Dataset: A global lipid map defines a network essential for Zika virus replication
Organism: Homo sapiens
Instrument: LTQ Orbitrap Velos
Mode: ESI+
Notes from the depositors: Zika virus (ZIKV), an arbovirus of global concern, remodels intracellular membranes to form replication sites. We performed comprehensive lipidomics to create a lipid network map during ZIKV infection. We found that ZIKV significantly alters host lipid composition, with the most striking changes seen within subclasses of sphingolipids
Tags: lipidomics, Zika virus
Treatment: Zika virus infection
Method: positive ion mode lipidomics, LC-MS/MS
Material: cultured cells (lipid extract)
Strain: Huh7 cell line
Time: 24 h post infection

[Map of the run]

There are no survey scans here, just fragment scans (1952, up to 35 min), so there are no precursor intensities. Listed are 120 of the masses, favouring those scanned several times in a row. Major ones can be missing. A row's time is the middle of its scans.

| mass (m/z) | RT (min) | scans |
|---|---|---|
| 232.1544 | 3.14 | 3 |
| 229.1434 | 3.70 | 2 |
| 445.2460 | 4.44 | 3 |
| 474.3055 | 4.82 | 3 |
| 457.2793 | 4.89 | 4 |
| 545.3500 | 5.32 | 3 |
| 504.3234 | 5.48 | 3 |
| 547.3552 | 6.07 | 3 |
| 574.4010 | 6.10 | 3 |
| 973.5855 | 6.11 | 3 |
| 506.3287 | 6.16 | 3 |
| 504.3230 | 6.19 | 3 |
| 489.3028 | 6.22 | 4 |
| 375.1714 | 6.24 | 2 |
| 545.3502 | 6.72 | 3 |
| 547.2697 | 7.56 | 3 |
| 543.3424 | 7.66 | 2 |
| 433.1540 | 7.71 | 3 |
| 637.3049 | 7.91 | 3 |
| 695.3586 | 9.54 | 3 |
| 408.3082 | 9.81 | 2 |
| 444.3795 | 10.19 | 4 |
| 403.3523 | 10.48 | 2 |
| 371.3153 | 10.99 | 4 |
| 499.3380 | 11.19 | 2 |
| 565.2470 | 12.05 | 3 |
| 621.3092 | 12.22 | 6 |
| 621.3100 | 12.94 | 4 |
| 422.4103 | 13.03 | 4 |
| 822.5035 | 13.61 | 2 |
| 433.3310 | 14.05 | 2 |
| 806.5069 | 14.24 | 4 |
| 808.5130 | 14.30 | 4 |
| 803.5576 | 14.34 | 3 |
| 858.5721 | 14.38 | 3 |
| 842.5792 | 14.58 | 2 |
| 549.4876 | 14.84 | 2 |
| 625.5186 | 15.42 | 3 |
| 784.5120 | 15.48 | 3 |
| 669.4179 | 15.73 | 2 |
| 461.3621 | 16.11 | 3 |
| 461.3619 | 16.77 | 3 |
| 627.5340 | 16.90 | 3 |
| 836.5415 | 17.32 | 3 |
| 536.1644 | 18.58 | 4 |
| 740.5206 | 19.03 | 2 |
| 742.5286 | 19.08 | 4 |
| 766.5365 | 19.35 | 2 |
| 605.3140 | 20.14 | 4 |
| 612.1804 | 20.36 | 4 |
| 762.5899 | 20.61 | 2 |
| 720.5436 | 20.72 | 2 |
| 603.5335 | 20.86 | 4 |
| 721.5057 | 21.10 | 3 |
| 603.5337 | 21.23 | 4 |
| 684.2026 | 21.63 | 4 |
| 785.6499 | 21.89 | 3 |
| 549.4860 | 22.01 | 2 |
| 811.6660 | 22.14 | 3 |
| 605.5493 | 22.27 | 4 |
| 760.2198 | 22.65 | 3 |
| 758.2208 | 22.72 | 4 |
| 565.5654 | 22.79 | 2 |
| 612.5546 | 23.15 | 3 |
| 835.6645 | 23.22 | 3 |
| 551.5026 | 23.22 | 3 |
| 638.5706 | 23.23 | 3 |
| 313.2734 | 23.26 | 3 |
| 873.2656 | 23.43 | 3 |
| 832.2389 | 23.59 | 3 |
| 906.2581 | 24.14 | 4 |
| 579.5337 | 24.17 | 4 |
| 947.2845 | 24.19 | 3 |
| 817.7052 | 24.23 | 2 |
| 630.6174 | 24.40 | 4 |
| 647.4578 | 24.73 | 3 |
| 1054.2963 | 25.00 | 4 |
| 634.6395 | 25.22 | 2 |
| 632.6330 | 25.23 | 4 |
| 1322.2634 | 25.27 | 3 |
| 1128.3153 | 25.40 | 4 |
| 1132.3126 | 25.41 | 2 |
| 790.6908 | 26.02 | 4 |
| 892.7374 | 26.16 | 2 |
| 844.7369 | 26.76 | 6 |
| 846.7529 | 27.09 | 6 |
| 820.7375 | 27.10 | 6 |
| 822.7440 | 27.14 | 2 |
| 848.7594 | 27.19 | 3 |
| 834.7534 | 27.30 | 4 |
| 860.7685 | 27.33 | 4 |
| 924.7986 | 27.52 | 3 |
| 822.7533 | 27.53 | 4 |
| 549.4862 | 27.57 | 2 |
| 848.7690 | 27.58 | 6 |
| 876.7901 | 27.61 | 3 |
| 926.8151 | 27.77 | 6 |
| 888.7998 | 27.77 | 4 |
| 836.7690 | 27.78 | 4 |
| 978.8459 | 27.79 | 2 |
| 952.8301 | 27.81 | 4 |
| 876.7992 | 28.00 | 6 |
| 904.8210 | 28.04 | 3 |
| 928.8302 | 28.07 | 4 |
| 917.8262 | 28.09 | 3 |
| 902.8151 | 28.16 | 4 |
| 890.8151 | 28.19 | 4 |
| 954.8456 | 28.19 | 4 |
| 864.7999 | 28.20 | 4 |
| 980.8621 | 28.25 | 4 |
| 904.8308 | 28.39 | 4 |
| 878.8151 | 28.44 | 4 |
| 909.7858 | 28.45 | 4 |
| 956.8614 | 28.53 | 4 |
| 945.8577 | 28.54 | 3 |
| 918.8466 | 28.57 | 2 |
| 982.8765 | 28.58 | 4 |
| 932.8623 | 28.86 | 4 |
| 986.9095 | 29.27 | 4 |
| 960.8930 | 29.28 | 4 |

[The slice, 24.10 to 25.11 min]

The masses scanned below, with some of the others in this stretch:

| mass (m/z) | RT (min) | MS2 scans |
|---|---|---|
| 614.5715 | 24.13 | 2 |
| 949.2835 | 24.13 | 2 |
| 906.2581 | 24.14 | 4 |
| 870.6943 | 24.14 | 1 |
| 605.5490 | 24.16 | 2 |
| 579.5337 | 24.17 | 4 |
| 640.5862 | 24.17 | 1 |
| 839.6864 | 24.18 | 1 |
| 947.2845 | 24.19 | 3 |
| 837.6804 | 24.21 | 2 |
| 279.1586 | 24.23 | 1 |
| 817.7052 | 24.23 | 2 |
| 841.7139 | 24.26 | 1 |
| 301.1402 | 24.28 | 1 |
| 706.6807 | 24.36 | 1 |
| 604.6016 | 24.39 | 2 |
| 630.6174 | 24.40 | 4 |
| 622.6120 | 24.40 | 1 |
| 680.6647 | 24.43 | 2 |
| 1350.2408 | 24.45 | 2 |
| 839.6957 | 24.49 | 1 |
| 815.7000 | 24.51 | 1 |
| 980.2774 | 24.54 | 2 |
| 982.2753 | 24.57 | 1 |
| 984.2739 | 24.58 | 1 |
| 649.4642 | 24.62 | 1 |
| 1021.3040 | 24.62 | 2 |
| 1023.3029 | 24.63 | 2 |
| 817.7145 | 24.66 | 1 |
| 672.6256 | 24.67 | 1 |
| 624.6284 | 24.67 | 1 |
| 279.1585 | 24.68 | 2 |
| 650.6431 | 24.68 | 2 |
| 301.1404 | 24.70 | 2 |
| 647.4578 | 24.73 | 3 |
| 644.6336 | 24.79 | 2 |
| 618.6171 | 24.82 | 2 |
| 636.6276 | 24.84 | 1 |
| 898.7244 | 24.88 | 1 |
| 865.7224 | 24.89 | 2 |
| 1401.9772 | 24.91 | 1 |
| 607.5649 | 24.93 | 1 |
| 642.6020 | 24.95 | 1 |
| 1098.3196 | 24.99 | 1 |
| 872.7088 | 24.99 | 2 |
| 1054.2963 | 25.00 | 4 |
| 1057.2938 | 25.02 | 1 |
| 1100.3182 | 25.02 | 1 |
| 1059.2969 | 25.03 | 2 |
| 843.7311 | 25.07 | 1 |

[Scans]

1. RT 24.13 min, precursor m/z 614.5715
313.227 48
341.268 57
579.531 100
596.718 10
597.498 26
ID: Ion formula C37H76NO5+; adduct and structure open.

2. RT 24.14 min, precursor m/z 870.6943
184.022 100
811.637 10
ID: Tentative composition C50H97NO8P+.

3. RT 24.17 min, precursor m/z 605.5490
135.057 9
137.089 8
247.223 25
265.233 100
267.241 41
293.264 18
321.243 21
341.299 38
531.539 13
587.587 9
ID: Tentative composition C39H73O4+. This scan alone may not settle the call.

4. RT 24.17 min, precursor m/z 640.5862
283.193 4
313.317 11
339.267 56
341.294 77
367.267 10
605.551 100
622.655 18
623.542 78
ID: Ion formula C39H78NO5+; adduct and structure open. Likely class: Glycerolipids.
Assigned peaks: 339.267 C24H35O+; 605.551 C39H73O4+ (H2O + NH3 lost)

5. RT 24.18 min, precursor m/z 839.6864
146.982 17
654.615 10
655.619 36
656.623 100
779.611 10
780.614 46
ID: Tentatively the lipid SM 42:1;O2 (C47H95N2O6P, [M+Na]+). What was isolated is the M+2 isotope of that ion.

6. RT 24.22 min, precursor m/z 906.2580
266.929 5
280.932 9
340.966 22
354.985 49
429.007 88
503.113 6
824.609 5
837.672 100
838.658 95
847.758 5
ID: Likely siloxane background ion. This scan alone may not settle the call.

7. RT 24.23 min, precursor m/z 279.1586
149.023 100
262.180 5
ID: Ion C16H23O4+, likely [M+H]+ of C16H22O4; structure open. Likely class: Benzene and substituted derivatives.
Assigned peaks: 149.023 C8H5O3+
Possible structures for C16H22O4 [M+H]+ (probability): 29% Diisobutyl phthalate, CC(C)COC(=O)c1ccccc1C(=O)OCC(C)C; 8% Dibutyl phthalate, CCCCOC(=O)c1ccccc1C(=O)OCCCC; 6% Octyl hydrogen phthalate, CCCCCCCCOC(=O)c1ccccc1C(=O)O; 5% MEHP, CCCCC(CC)COC(=O)c1ccccc1C(=O)O; 52% not listed

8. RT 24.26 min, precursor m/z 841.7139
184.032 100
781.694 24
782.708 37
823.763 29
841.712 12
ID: Tentative composition C49H98N2O6P+. This scan alone may not settle the call.

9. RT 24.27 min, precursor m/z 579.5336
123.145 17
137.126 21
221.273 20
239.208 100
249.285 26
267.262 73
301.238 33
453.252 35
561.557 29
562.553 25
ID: Ion formula C37H71O4+; adduct and structure open. This scan alone may not settle the call.

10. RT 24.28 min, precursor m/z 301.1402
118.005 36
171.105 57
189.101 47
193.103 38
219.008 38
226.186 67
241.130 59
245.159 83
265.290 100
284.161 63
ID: Ion formula C16H22NaO4+; adduct and structure open. Another ion of the same compound would help confirm this.

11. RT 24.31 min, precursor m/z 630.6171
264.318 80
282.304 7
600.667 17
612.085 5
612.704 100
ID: Ion formula C42H80NO2+; adduct and structure open. This scan alone may not settle the call. Much of the strong signal is not assigned to this ion.

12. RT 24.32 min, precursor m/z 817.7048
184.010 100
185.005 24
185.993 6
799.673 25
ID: Tentative composition C47H96N2O6P+. What was isolated is the M+2 isotope of that ion.

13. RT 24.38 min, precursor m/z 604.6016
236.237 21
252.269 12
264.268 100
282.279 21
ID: The fragments point to ceramide: Cer 18:1;O2/22:0, C40H79NO3, [M+H-H2O]+. Double-bond positions are not determined.
Assigned peaks: 236.237 C16H30N+; 252.269 C17H34N+; 264.268 C18H34N+; 282.279 C18H36NO+

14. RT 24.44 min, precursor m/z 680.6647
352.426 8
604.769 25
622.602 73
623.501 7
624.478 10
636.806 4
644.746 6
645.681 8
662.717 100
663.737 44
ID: Likely inorganic or metal-containing ion.

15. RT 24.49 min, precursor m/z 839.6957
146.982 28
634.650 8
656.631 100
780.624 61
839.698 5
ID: Ion C47H97N2NaO6P+, likely [M+Na]+ of C47H97N2O6P; structure open. Likely class: Sphingolipids.
Assigned peaks: 146.982 C2H5NaO4P+; 634.650 C42H84NO2+; 780.624 C44H88NNaO6P+ (C3H9N lost); 839.698 precursor

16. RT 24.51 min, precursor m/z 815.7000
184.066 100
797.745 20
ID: Ion formula C47H96N2O6P+; adduct and structure open.

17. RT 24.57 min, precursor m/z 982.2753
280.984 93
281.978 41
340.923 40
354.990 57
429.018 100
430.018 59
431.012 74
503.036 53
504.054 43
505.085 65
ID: Likely siloxane background ion. This scan alone may not settle the call.

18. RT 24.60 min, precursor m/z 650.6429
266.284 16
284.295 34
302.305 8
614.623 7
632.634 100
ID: Tentatively the lipid Cer 42:1;O2 (C42H83NO3, [M+H]+).
Assigned peaks: 266.284 C18H36N+; 284.295 C18H38NO+; 302.305 C18H40NO2+; 614.623 C42H80NO+ (2 H2O lost); 632.634 C42H82NO2+ (H2O lost)

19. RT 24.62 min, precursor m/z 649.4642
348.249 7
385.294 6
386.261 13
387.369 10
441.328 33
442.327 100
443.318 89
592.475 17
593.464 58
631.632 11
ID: Tentative composition C42H64O3P+. What was isolated is the M+2 isotope of that ion.

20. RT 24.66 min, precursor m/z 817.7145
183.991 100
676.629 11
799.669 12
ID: Tentative composition C47H98N2O6P+. Another ion of the same compound would help confirm this.

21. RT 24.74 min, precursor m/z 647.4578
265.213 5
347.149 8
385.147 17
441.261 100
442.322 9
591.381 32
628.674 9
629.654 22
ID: Ion formula C42H64O3P+; adduct and structure open. This scan alone may not settle the call.

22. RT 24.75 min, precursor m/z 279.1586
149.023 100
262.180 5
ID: Ion C16H23O4+, likely [M+H]+ of C16H22O4; structure open. Likely class: Benzene and substituted derivatives.
Assigned peaks: 149.023 C8H5O3+

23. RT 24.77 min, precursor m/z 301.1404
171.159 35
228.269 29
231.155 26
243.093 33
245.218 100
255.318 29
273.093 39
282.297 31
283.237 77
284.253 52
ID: Ion formula C16H22NaO4+; adduct and structure open. Another ion of the same compound would help confirm this.

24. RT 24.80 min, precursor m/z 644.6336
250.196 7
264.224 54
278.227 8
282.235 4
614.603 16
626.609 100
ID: Ion formula C43H82NO2+; adduct and structure open. This scan alone may not settle the call. Much of the strong signal is not assigned to this ion.

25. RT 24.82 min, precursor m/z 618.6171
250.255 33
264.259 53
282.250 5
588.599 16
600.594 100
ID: Ion formula C41H80NO2+; adduct and structure open. This scan alone may not settle the call. Much of the strong signal is not assigned to this ion.

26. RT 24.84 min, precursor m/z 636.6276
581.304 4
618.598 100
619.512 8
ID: Tentative composition C41H82NO3+. Another ion of the same compound would help confirm this.

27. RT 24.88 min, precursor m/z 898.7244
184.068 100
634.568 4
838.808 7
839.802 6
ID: Ion formula C52H101NO8P+; adduct and structure open. Much of the strong signal is not assigned to this ion.

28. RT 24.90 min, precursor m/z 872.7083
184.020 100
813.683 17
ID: Ion formula C50H99NO8P+; adduct and structure open. This scan alone may not settle the call.

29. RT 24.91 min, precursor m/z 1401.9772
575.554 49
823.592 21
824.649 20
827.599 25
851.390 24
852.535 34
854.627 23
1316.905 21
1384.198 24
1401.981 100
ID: Tentative composition C77H143O17P2+. Another ion of the same compound would help confirm this. Much of the strong signal is not assigned to this ion.

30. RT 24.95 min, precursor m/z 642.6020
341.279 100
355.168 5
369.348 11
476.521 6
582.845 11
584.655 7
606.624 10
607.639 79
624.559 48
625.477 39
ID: Tentative composition C39H80NO5+. Much of the strong signal is not assigned to this ion.

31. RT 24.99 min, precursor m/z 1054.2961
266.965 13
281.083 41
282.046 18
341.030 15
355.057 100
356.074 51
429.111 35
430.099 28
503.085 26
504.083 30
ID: Likely siloxane background ion. This scan alone may not settle the call.

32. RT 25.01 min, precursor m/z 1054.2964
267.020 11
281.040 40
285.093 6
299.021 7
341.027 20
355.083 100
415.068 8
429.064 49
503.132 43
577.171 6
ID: Likely siloxane background ion. This scan alone may not settle the call.

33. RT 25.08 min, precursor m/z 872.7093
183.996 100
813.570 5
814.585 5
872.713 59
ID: Ion formula C50H99NO8P+; adduct and structure open. This scan alone may not settle the call.

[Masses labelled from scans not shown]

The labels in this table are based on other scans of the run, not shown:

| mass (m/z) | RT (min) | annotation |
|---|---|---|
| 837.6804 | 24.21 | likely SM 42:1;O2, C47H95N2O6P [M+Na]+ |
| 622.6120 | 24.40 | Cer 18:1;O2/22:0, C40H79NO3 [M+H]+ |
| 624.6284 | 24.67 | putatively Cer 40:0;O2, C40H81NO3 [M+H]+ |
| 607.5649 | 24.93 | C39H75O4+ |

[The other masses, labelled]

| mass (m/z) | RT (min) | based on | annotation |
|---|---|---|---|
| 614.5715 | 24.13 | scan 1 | probably C37H76NO5+ |
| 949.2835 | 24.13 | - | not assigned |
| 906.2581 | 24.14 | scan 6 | probably a siloxane background ion |
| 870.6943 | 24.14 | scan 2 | tentatively C50H97NO8P+ |
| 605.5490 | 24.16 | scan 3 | tentatively C39H73O4+ |
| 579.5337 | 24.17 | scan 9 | probably C37H71O4+ |
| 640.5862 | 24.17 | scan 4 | C39H78NO5+ |
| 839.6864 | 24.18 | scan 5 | perhaps an isotope peak of C47H95N2NaO6P+ |
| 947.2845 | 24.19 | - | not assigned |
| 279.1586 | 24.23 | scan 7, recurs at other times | probably C16H22O4 [M+H]+ (perhaps background, or a peak's tail) |
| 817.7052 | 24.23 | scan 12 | perhaps an isotope peak of C47H96N2O6P+ |
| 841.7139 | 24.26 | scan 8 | tentatively C49H98N2O6P+ |
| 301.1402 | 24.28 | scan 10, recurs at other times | probably C16H22NaO4+ (perhaps background, or a peak's tail) |
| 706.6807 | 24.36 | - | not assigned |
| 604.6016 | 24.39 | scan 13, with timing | probably [M+H-H2O]+ of the molecule that gives 622.6120 (Cer 18:1;O2/22:0) |
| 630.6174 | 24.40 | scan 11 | probably C42H80NO2+ (the spectrum may be mixed) |
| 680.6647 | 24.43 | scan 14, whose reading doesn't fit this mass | not assigned |
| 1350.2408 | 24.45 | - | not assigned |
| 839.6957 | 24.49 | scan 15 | probably C47H97N2O6P [M+Na]+ |
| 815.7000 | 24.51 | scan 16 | C47H96N2O6P+ |
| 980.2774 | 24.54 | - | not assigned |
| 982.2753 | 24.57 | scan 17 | probably a siloxane background ion |
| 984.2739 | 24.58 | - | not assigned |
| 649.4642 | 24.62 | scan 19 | perhaps an isotope peak of C42H64O3P+ |
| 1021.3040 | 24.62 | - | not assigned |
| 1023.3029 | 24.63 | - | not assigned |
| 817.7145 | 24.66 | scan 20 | tentatively C47H98N2O6P+ |
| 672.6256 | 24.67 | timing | probably [M+Na]+ of the molecule that gives 650.6431 (tentatively Cer 42:1;O2) |
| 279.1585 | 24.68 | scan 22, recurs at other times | probably C16H22O4 [M+H]+ (perhaps background, or a peak's tail) |
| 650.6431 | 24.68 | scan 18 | tentatively Cer 42:1;O2, C42H83NO3 [M+H]+ |
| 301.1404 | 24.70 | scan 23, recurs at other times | probably C16H22NaO4+ (perhaps background, or a peak's tail) |
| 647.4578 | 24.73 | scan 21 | probably C42H64O3P+ |
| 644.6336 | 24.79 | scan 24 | probably C43H82NO2+ (the spectrum may be mixed) |
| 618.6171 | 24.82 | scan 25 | probably C41H80NO2+ (the spectrum may be mixed) |
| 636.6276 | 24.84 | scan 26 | tentatively C41H82NO3+ |
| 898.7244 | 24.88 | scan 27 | probably C52H101NO8P+ (the spectrum may be mixed) |
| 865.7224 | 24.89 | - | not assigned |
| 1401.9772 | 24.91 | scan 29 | tentatively C77H143O17P2+ (the spectrum may be mixed) |
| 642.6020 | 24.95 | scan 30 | tentatively C39H80NO5+ (the spectrum may be mixed) |
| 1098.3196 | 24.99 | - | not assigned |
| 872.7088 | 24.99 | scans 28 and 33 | probably C50H99NO8P+ |
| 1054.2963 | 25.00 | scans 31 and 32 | probably a siloxane background ion |
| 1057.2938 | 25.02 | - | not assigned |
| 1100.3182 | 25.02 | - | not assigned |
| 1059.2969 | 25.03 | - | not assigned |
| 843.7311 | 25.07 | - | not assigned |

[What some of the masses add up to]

- At 24.40 min, 2 masses probably come from one molecule, Cer 18:1;O2/22:0 (C40H79NO3): 622.6120 [M+H]+ and 604.6016 [M+H-H2O]+.
- At 24.68 min, 2 masses probably come from one molecule, tentatively Cer 42:1;O2 (C42H83NO3): 650.6431 [M+H]+ and 672.6256 [M+Na]+.